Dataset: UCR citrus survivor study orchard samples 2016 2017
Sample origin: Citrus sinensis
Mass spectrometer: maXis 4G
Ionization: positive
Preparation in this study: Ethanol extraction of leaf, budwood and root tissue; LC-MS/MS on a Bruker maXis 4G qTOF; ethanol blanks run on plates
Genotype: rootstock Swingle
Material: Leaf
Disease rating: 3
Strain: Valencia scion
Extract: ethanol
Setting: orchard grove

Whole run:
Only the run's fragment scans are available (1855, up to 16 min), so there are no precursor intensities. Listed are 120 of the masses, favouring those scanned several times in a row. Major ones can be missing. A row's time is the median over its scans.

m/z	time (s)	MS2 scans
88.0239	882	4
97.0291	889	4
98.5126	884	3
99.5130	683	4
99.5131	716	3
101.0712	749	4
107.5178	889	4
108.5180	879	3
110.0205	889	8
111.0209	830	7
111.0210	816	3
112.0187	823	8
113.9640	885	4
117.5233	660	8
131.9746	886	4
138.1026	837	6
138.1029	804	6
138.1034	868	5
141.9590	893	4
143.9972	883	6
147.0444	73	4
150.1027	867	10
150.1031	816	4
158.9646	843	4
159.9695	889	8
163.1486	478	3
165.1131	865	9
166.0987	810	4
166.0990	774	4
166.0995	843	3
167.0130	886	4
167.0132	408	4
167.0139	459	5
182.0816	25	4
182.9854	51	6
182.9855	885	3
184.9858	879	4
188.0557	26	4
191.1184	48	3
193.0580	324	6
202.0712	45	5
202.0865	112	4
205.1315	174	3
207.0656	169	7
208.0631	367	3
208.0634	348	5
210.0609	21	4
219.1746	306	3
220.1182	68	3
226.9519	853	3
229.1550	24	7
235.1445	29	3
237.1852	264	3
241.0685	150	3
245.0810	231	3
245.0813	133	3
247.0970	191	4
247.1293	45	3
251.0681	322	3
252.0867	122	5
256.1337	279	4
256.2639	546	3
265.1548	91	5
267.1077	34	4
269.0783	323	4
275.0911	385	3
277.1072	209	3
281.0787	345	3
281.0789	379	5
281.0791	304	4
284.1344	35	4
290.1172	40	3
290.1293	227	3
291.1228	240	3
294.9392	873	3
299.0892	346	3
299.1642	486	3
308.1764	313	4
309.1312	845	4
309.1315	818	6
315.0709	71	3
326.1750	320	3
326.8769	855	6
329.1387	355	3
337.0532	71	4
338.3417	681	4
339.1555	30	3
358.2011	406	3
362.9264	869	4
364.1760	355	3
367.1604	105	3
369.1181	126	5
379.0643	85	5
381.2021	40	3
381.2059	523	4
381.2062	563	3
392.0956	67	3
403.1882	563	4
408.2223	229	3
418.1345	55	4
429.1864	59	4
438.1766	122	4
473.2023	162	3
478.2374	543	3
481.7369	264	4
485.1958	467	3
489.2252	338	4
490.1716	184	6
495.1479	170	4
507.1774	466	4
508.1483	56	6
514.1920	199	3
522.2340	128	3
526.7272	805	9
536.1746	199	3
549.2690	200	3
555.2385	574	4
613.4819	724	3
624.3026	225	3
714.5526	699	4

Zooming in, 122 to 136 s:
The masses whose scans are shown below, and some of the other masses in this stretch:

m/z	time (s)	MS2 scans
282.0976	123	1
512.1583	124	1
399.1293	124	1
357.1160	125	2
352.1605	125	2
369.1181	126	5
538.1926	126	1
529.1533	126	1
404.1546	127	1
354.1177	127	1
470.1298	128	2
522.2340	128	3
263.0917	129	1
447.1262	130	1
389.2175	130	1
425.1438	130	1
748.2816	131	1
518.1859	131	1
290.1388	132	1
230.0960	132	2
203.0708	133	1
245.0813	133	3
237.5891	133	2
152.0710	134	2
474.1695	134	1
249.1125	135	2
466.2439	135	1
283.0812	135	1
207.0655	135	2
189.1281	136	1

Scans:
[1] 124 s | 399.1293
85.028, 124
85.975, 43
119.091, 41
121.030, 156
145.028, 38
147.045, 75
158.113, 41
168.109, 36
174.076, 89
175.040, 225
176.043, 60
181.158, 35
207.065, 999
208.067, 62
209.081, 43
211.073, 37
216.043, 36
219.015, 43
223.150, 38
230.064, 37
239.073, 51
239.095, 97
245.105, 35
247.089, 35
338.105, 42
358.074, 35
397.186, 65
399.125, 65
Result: C18H23O10+; most likely C18H22O10 as [M+H]+. No structure assigned.
Ranked candidates for C18H22O10 [M+H]+:
  3-O-sinapoylquinic acid, COc1cc(C=CC(=O)OC2CC(O)(C(=O)O)CC(O)C2O)cc(OC)c1O: 0.38
  4-Sinapoylquinic acid, COc1cc(C=CC(=O)OC2C(O)CC(O)(C(=O)O)CC2O)cc(OC)c1O: 0.16
  COc1cc(C=CC(=O)OC2C(O)C(O)CC(O)C2C(=O)O)cc(OC)c1O: 0.04
  not listed: 0.42

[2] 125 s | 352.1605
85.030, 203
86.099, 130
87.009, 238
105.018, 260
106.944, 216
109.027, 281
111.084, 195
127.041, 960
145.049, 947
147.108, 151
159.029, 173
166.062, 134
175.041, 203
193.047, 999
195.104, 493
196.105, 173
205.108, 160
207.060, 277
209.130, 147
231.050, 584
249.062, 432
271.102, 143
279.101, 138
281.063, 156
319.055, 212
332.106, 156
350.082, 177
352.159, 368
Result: Ion formula C14H26NO9+; adduct and structure open. This scan alone may not settle the call.

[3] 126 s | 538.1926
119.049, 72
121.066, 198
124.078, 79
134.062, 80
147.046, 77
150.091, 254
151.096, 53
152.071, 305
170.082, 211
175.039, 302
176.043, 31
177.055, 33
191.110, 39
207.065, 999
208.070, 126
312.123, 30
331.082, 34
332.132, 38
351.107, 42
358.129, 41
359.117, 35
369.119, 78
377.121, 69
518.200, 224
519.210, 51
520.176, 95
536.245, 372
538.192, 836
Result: Tentative composition C25H32NO12+. This scan alone may not settle the call.

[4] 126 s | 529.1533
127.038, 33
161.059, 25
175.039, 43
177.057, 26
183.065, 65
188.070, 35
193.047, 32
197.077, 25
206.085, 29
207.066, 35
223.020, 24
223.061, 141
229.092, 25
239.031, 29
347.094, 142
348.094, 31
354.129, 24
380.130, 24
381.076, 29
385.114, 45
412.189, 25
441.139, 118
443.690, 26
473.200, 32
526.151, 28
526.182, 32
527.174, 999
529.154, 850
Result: Tentative composition C21H30NaO14+.

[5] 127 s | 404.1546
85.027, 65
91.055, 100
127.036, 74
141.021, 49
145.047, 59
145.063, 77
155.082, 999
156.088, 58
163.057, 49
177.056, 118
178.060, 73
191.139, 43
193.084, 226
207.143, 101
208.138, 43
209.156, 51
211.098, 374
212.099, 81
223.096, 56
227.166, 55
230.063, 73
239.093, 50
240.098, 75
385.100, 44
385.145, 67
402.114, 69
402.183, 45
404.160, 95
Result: Tentative composition C17H26NO10+. This scan alone may not settle the call. Some main peaks are unassigned, so the spectrum may be mixed.

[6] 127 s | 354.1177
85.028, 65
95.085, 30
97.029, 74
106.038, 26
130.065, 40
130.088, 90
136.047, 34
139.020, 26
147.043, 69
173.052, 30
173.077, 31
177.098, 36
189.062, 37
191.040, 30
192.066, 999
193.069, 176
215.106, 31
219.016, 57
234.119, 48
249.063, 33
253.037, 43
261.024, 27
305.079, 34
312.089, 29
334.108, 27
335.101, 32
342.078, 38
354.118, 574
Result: Losses from the precursor: C6H10O5 to 192.066. C16H20NO8+; most likely C16H19NO8 as [M+H]+. No structure assigned. This scan alone may not settle the call.

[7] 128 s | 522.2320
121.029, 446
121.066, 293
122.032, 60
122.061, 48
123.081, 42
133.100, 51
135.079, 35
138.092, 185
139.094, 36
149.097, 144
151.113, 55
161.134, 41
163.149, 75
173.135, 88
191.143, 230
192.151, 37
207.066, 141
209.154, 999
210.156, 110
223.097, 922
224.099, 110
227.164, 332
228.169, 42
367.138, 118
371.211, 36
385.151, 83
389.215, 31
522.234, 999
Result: Fragments with one fitting formula: 163.149 C12H19+, 138.092 C8H12NO+, 121.066 C8H9O+.

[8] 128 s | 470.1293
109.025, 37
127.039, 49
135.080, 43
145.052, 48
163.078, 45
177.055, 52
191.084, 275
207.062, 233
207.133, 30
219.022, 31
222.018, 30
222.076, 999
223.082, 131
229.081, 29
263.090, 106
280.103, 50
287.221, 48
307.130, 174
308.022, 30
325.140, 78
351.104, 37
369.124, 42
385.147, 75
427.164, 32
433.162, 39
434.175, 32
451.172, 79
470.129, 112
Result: C20H24NO12+; most likely C20H23NO12 as [M+H]+. No structure assigned. This scan alone may not settle the call.

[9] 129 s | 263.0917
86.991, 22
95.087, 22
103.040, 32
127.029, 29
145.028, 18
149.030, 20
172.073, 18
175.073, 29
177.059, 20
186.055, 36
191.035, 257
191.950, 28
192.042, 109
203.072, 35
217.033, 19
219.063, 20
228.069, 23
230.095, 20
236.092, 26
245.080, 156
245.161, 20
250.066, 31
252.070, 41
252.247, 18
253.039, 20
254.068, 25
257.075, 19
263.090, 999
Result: Losses from the precursor: H2O to 245.080, C2H4O2 to 203.072. Fragments with one fitting formula: 103.040 C4H7O3+.

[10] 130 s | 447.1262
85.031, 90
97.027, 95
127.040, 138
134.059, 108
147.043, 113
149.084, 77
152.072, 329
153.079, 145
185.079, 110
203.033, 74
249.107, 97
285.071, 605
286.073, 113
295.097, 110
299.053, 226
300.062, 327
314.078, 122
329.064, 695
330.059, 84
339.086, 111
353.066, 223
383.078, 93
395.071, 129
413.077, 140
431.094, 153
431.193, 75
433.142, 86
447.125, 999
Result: Ion formula C20H24NaO10+; adduct and structure open. This ion alone may not settle the call.

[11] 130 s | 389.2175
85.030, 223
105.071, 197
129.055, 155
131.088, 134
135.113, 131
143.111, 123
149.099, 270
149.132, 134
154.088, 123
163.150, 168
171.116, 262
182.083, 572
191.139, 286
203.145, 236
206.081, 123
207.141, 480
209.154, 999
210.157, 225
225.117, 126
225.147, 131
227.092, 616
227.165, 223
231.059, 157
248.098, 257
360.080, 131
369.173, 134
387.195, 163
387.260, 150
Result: Losses from the precursor: C6H10O5 to 227.165, C6H12O6 to 209.154. C19H33O8+; most likely C19H32O8 as [M+H]+. No structure assigned. Some main peaks are unassigned, so the spectrum may be mixed.

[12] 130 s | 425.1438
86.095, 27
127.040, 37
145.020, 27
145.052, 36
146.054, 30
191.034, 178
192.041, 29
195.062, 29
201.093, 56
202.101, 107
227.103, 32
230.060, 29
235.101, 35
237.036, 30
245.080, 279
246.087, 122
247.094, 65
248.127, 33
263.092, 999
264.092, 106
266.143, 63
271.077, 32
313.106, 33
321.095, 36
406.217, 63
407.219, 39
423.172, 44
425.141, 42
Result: Losses from the precursor: C6H10O5 to 263.092, C6H12O6 to 245.080. Tentative composition C20H25O10+. This scan alone may not settle the call.
Ranked candidates for C20H24O10 [M+H]+:
  CC1(C)Oc2c(cc3ccc(=O)oc3c2O)CC1OC1OC(CO)C(O)C(O)C1O: 0.09
  Smyrindioloside, CC(C)(OC1OC(CO)C(O)C(O)C1O)C1Oc2cc3oc(=O)ccc3cc2C1O: 0.07
  CC(C)(OC1OC(CO)C(O)C(O)C1O)C1Cc2c(cc3oc(=O)ccc3c2O)O1: 0.03
  not listed: 0.81

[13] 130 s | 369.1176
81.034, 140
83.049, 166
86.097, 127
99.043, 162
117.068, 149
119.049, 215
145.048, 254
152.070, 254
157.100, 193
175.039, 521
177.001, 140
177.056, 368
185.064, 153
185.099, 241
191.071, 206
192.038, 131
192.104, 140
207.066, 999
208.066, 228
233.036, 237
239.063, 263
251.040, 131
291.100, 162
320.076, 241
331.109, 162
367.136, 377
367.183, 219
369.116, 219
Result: Losses from the precursor: C6H10O5 to 207.066. Fragments with one fitting formula: 86.097 C5H12N+, 83.049 C5H7O+, 81.034 C5H5O+.

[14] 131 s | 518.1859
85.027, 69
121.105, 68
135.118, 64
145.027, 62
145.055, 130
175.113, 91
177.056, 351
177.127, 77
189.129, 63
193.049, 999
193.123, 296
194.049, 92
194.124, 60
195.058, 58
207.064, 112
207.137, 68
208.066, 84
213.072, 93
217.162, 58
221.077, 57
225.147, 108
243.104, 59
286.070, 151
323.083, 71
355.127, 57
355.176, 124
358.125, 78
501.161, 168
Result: Losses from the precursor: NH3 to 501.161. Tentatively COc1cc2ccc(=O)oc2cc1OC1OC(COC2OC(C)C(O)C(O)C2O)C(O)C(O)C1O or a related isomer (C22H28O13, [M+NH4]+). This scan alone may not settle the call.
Ranked candidates for C22H28O13 [M+NH4]+:
  COc1cc2ccc(=O)oc2cc1OC1OC(COC2OC(C)C(O)C(O)C2O)C(O)C(O)C1O: 0.15
  COc1cc(OC2OC(COC3OC(C)C(O)C(O)C3O)C(O)C(O)C2O)c2oc(=O)ccc2c1: 0.05
  not listed: 0.80

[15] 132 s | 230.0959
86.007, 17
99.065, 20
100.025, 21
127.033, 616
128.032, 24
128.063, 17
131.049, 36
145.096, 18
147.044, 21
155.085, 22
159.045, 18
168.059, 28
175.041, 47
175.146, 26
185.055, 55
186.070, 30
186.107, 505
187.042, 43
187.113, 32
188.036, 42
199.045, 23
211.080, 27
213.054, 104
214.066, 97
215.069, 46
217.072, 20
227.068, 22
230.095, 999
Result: Losses from the precursor: CO2 to 186.107. Tentative composition C9H16N3O2S+. The call may need more than this one scan.

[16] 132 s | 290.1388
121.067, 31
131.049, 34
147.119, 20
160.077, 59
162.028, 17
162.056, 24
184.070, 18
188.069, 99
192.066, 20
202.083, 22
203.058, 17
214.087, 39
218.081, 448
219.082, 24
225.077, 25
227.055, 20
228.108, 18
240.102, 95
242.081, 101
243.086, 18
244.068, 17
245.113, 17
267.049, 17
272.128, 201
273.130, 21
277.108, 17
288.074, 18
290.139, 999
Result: Losses from the precursor: H2O to 272.128. C16H20NO4+; most likely C16H19NO4 as [M+H]+. No structure assigned.
Ranked candidates for C16H19NO4 [M+H]+:
  Balfourodine, COc1cccc2c(=O)c3c(n(C)c12)OC(C(C)(C)O)C3: 0.12
  COc1cccc2c3c(c(=O)n(C)c12)CC(C(C)(C)O)O3: 0.12
  COc1c2c(nc3c(OC)cccc13)OC(C)(C)C(O)C2: 0.07
  COc1c2c(nc3c(OC)cccc13)OC(C(C)(C)O)C2: 0.04
  not listed: 0.65

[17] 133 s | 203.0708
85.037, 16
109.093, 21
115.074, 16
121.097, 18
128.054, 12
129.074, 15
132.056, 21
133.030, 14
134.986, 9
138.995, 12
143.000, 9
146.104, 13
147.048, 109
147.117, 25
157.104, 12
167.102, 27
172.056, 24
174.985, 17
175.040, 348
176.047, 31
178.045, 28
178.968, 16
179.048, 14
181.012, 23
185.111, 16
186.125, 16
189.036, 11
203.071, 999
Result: Losses from the precursor: C2H4 to 175.040. Tentative composition C12H11O3+.

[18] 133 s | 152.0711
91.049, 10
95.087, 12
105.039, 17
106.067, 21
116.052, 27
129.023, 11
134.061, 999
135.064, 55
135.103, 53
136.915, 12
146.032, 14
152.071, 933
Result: Losses from the precursor: H2O to 134.061. C8H10NO2+; most likely C8H9NO2 as [M+H]+. No structure assigned. This scan alone may not settle the call.
Ranked candidates for C8H9NO2 [M+H]+:
  N-Methylanthranilic Acid, CNc1ccccc1C(=O)O: 0.43
  2-Amino-3-methylbenzoic acid, Cc1cccc(C(=O)O)c1N: 0.04
  not listed: 0.53

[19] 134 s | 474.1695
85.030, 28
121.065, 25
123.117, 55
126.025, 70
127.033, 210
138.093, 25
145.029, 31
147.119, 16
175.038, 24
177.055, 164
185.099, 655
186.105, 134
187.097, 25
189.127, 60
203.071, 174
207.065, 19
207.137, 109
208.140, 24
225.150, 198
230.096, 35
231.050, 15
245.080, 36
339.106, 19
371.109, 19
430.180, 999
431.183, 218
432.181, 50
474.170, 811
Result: Losses from the precursor: CO2 to 430.180. Fragments with one fitting formula: 123.117 C9H15+. Tentative formulas, best first: C23H28N3O6S+ 0.51. Top candidate: [M+H]+ of C23H27N3O6S.

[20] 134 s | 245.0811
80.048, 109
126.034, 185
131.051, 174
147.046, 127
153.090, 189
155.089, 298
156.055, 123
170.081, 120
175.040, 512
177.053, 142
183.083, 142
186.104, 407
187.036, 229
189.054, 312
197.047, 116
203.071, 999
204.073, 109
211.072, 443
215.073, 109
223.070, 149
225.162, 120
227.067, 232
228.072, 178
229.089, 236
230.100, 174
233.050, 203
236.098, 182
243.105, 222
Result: Losses from the precursor: C2H2O to 203.071. Ion formula C14H13O4+; adduct and structure open.

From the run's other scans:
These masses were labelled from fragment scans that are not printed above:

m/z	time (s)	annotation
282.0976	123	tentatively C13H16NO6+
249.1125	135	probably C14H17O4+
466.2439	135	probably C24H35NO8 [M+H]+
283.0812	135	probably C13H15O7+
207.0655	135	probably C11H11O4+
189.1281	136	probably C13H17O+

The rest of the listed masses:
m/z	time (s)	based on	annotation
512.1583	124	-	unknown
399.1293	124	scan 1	probably C18H22O10 [M+H]+
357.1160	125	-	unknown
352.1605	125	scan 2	probably C14H26NO9+
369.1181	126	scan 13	unknown
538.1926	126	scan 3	tentatively C25H32NO12+
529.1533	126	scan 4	tentatively C21H30NaO14+
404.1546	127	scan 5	tentatively C17H26NO10+ (the spectrum may be mixed)
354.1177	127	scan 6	probably C16H19NO8 [M+H]+
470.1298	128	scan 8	probably C20H23NO12 [M+H]+
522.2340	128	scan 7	unknown
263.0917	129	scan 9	unknown
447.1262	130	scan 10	probably C20H24NaO10+
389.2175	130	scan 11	probably C19H32O8 [M+H]+ (the spectrum may be mixed)
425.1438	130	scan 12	tentatively C20H25O10+
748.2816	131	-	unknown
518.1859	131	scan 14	tentatively COc1cc2ccc(=O)oc2cc1OC1OC(COC2OC(C)C(O)C(O)C2O)C(O)C(O)C1O or an isomer, C22H28O13 [M+NH4]+
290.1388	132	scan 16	probably C16H19NO4 [M+H]+
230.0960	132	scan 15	tentatively C9H16N3O2S+
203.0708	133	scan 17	tentatively C12H11O3+
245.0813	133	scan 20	probably C14H13O4+
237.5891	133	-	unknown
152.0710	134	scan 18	probably C8H9NO2 [M+H]+
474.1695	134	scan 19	unknown